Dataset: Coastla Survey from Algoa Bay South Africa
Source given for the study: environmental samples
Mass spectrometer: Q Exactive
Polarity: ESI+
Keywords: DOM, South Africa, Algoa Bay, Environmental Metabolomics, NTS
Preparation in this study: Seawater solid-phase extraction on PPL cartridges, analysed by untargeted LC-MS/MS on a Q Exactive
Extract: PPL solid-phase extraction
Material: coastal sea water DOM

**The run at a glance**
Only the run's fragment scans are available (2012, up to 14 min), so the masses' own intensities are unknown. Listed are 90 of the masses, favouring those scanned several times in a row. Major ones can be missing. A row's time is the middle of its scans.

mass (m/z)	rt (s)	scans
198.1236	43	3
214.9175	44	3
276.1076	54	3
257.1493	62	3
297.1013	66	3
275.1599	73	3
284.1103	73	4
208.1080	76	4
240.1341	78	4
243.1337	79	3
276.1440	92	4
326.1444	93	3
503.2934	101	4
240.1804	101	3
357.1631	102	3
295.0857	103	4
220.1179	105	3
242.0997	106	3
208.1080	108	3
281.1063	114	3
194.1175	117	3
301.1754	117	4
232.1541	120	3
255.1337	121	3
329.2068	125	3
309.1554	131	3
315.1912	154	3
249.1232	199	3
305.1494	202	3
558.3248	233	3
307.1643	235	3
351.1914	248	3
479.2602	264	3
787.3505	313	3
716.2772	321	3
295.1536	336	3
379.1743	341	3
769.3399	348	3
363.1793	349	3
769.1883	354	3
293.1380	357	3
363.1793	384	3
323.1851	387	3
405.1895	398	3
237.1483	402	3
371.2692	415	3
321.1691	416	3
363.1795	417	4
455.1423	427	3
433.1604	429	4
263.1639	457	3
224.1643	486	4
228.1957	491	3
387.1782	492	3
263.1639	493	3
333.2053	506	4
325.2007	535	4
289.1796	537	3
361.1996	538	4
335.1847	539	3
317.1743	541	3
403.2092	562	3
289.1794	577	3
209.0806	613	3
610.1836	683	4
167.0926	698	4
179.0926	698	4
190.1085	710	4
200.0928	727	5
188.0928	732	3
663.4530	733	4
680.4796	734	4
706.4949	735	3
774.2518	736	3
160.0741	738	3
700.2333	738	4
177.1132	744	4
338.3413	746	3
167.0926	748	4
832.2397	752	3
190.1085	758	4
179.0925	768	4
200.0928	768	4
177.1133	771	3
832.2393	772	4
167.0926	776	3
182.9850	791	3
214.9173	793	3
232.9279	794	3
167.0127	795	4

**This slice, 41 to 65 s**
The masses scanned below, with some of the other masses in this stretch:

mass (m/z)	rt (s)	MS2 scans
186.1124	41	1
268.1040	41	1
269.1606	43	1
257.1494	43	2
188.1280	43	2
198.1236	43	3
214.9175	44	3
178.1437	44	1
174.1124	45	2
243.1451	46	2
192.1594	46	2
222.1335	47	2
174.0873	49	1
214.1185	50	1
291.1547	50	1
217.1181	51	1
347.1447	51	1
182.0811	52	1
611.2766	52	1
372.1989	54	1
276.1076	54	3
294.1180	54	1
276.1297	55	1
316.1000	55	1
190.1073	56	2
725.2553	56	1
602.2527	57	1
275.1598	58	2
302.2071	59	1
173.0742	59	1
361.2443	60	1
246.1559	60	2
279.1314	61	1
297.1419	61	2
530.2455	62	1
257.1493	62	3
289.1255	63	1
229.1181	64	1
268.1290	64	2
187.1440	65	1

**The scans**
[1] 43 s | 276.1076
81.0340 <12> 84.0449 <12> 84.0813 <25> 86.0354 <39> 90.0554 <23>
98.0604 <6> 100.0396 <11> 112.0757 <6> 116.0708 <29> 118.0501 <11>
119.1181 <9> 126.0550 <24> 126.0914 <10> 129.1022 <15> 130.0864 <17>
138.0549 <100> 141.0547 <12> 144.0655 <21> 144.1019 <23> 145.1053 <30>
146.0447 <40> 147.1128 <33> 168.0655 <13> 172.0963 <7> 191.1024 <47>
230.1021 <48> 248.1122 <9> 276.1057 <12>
C11H18NO7+; most likely C11H17NO7 as [M+H]+. No structure assigned. Confidence 0.84.
Possible structures (probability):
CC(O)=NC1C2OCC(O2)C(O)C1OC(C)C(=O)O as [M+H]+ (31%)
N-Acetylmuramic Acid, CC(=O)NC1C(O)OC(CO)C(O)C1OC(C)C(=O)O as [M+H-H2O]+ (17%)
not listed (52%)

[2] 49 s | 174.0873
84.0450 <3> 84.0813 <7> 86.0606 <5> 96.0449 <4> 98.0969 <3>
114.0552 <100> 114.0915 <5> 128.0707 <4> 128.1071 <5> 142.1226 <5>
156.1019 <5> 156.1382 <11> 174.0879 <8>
Peaks explained: 114.0552 C5H8NO2+, 84.0813 C5H10N+. C6H12N3O3+; most likely C6H11N3O3 as [M+H]+. No structure assigned. Confidence 0.72.
Possible structures for C6H11N3O3 [M+H]+ (probability):
2-oxoarginine, N=C(N)NCCCC(=O)C(=O)O (17%)
not listed (83%)

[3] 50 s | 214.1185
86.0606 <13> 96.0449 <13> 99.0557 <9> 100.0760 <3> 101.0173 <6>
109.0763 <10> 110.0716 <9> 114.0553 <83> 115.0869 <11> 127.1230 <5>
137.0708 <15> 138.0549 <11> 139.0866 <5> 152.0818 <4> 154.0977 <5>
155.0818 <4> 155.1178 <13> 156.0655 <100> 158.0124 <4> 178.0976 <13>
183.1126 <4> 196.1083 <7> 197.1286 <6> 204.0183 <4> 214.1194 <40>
C9H16N3O3+; most likely C9H15N3O3 as [M+H]+. No structure assigned. Confidence 0.84.

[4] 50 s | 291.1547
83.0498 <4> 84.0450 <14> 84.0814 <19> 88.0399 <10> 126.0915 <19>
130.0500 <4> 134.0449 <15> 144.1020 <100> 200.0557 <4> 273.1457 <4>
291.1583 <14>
Peaks explained: 144.1020 C7H14NO2+, 84.0814 C5H10N+. C12H23N2O6+; most likely C12H22N2O6 as [M+H]+. No structure assigned. Confidence 0.84.

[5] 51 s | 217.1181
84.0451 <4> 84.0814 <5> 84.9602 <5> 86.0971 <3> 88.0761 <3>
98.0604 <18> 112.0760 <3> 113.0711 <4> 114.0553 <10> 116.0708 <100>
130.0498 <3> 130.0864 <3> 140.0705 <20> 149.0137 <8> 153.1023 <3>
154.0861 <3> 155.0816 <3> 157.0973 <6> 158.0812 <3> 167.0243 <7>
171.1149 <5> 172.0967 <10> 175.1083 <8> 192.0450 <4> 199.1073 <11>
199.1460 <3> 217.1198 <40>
C9H17N2O4+; most likely C9H16N2O4 as [M+H]+. No structure assigned. Confidence 0.88. Likely class: Carboxylic acids and derivatives.

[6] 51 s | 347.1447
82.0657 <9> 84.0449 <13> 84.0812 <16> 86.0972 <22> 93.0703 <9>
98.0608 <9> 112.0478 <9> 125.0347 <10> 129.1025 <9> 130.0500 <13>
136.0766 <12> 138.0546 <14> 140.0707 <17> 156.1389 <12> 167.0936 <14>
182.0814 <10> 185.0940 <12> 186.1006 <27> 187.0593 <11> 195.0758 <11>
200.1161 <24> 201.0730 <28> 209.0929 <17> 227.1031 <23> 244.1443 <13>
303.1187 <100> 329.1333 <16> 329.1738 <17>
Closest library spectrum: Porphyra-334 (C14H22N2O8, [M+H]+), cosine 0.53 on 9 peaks; too weak to name it. No formula scored well. By mass alone: 140.0707 C7H10NO2+, 130.0500 C5H8NO3+, 86.0972 C5H12N+, 84.0812 C5H10N+, 84.0449 C4H6NO+.

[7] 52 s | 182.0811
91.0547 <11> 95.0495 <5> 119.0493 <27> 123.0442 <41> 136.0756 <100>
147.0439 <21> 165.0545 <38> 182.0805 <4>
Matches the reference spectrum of Tyrosine. Formula C9H11NO3, ion [M+H]+, structure NC(Cc1ccc(O)cc1)C(=O)O. A positional isomer or stereoisomer could give the same spectrum.

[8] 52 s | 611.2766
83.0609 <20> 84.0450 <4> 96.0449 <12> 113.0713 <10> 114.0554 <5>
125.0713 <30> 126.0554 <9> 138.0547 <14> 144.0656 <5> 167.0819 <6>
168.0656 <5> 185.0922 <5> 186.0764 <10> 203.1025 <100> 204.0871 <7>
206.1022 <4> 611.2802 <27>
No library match. Ranked ion formulas (unconfirmed): C24H43N4O14+, score 0.15. By mass alone: 126.0554 C6H8NO2+, 125.0713 C6H9N2O+, 113.0713 C5H9N2O+, 96.0449 C5H6NO+, 83.0609 C4H7N2+.

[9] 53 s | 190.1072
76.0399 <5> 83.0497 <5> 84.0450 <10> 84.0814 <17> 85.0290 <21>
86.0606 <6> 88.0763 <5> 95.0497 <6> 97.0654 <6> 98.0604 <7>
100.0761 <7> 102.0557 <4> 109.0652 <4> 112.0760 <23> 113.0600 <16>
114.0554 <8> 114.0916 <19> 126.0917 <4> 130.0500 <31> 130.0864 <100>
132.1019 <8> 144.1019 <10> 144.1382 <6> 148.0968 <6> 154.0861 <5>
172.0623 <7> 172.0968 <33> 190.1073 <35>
Fragment formulas: 172.0968 C8H14NO3+, 130.0864 C6H12NO2+. Ion formula C8H16NO4+; adduct and structure open. Confidence 1.00.

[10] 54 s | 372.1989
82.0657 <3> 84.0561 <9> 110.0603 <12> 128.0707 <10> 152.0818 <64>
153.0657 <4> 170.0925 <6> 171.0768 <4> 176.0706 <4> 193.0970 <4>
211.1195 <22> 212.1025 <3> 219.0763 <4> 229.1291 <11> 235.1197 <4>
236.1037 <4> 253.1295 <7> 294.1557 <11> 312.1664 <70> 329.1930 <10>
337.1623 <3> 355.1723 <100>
Fragments: 355.1723 C14H23N6O5+, 312.1664 C13H22N5O4+, 294.1557 C13H20N5O3+, 211.1195 C9H15N4O2+, 152.0818 C7H10N3O+, 110.0603 C6H8NO+. C14H26N7O5+; most likely C14H25N7O5 as [M+H]+. No structure assigned. Confidence 0.80.

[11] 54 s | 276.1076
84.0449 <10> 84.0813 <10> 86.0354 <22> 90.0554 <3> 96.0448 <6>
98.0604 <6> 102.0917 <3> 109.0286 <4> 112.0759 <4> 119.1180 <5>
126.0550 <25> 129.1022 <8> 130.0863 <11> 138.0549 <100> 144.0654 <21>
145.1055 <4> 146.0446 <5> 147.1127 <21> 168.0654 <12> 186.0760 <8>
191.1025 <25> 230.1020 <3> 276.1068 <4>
Assigned ions: 144.0654 C6H10NO3+, 138.0549 C7H8NO2+, 126.0550 C6H8NO2+. [M+H-H2O]+ of C11H19NO8, probably N-Acetylmuramic Acid, CC(=O)NC1C(O)OC(CO)C(O)C1OC(C)C(=O)O. Confidence 0.73.
Possible structures (probability):
N-Acetylmuramic Acid, CC(=O)NC1C(O)OC(CO)C(O)C1OC(C)C(=O)O as [M+H-H2O]+ (73%)
CC(O)=NC1C2OCC(O2)C(O)C1OC(C)C(=O)O as [M+H]+ (13%)
not listed (14%)

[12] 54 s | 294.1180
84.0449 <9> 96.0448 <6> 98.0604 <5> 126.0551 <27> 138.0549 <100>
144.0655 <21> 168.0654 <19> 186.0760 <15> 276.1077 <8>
Fragment formulas: 186.0760 C8H12NO4+, 168.0654 C8H10NO3+, 144.0655 C6H10NO3+, 138.0549 C7H8NO2+, 126.0551 C6H8NO2+, 84.0449 C4H6NO+. Putatively N-Acetylmuramic Acid (C11H19NO8, [M+H]+): CC(O)=NC1C(O)OC(CO)C(O)C1OC(C)C(=O)O

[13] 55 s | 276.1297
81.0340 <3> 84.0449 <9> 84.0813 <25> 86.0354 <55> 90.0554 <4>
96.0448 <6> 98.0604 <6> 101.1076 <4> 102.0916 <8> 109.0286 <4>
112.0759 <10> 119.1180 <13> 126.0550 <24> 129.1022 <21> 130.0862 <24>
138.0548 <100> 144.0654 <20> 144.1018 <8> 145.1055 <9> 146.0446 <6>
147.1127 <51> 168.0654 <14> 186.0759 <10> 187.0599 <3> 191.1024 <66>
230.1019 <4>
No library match. No formula scored well. By mass alone: 147.1127 C6H15N2O2+, 119.1180 C5H15N2O+.

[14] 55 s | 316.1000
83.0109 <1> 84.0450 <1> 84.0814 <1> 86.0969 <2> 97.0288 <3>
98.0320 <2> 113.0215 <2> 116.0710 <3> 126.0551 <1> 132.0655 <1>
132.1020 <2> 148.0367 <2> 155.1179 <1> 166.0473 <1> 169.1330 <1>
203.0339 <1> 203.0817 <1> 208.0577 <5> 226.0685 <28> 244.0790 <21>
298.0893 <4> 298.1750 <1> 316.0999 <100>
Elutes with scan 12, and together they fit one molecule, C11H19NO8, as [M+H]+ there and [M+Na]+ here. Peaks explained: 244.0790 C8H15NNaO6+, 226.0685 C8H13NNaO5+, 208.0577 C8H11NNaO4+. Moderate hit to N-Acetylmuramic Acid, CC(O)=NC1C(O)OC(CO)C(O)C1OC(C)C(=O)O; C11H19NO8 as [M+Na]+. The formula is firmer than the structure.

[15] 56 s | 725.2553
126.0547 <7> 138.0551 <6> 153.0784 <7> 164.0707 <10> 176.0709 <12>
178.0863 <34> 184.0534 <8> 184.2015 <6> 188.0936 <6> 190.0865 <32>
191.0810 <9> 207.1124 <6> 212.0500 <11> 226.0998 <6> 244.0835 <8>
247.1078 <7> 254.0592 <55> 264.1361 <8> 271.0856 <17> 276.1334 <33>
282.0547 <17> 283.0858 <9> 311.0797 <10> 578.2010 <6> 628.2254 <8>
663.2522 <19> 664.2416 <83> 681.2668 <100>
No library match. No formula scored well. Mass differences fit CO2 to 681.2668. By mass alone: 138.0551 C7H8NO2+.

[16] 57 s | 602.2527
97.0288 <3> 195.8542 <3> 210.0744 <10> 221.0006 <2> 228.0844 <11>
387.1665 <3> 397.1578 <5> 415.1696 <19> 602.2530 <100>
Ion formula probably C24H41N3NaO13+. Confidence 0.51.
Possible structures for C24H41N3O13 [M+Na]+ (probability):
CC(=O)NC1C(C)OC(OC2C(O)C(OC3C(O)C(O)OC(C)C3NC(C)=O)OC(C)C2NC(C)=O)C(O)C1O (20%)
not listed (80%)

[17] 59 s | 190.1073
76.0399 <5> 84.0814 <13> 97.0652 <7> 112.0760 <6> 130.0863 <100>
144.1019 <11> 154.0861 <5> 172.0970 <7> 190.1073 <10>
Assigned product ions: 172.0970 C8H14NO3+, 144.1019 C7H14NO2+, 130.0863 C6H12NO2+, 112.0760 C6H10NO+, 97.0652 C6H9O+, 84.0814 C5H10N+. Ion formula C8H16NO4+; adduct and structure open. Confidence 1.00.

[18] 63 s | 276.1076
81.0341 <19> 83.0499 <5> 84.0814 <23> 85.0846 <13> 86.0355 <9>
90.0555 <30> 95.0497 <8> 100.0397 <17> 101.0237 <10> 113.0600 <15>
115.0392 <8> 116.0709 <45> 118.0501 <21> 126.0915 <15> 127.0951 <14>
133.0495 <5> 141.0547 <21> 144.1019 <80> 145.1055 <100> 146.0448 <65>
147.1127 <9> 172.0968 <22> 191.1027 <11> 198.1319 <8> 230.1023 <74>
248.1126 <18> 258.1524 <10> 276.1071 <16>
C11H18NO7+; most likely C11H17NO7 as [M+H]+. No structure assigned. Confidence 0.84. Likely class: Carboxylic acids and derivatives. This scan alone may not settle the call.

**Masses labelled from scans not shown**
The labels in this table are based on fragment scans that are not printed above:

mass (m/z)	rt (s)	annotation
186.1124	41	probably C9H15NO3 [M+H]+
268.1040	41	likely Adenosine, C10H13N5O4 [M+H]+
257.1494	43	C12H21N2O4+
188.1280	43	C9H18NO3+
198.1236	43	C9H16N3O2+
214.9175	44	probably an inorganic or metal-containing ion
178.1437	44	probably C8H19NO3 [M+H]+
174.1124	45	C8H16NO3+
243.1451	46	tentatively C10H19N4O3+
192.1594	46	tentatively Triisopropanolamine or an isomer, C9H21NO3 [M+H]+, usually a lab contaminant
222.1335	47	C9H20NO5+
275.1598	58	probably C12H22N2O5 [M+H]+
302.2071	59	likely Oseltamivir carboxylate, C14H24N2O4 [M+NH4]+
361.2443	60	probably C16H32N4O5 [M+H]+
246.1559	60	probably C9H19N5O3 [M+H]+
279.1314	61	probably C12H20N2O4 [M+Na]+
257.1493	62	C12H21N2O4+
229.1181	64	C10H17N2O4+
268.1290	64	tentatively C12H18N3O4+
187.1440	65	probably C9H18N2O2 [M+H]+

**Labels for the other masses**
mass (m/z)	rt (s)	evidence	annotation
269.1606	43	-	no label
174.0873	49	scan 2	probably C6H11N3O3 [M+H]+
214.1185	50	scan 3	probably C9H15N3O3 [M+H]+
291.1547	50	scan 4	probably C12H22N2O6 [M+H]+
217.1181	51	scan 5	probably C9H16N2O4 [M+H]+
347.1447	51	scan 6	no label
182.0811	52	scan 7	putatively Tyrosine, C9H11NO3 [M+H]+
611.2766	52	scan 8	no label
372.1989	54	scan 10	probably C14H25N7O5 [M+H]+
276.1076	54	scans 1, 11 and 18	likely N-Acetylmuramic Acid, C11H19NO8 [M+H-H2O]+
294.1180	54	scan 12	putatively N-Acetylmuramic Acid, C11H19NO8 [M+H]+
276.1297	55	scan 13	no label
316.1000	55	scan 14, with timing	probably [M+Na]+ of the molecule that gives 294.1180 (putatively N-Acetylmuramic Acid)
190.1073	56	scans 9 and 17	C8H16NO4+
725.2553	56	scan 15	no label
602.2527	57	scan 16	tentatively C24H41N3NaO13+
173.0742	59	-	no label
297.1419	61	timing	probably [M+Na]+ of the molecule that gives 275.1598 (C12H22N2O5)
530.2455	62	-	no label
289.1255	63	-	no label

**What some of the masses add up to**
- At 54 s, 2 masses probably come from one molecule, putatively N-Acetylmuramic Acid (C11H19NO8): 294.1180 [M+H]+ and 316.1000 [M+Na]+.
- At 58 s, 2 masses probably come from one molecule, C12H22N2O5: 275.1598 [M+H]+ and 297.1419 [M+Na]+.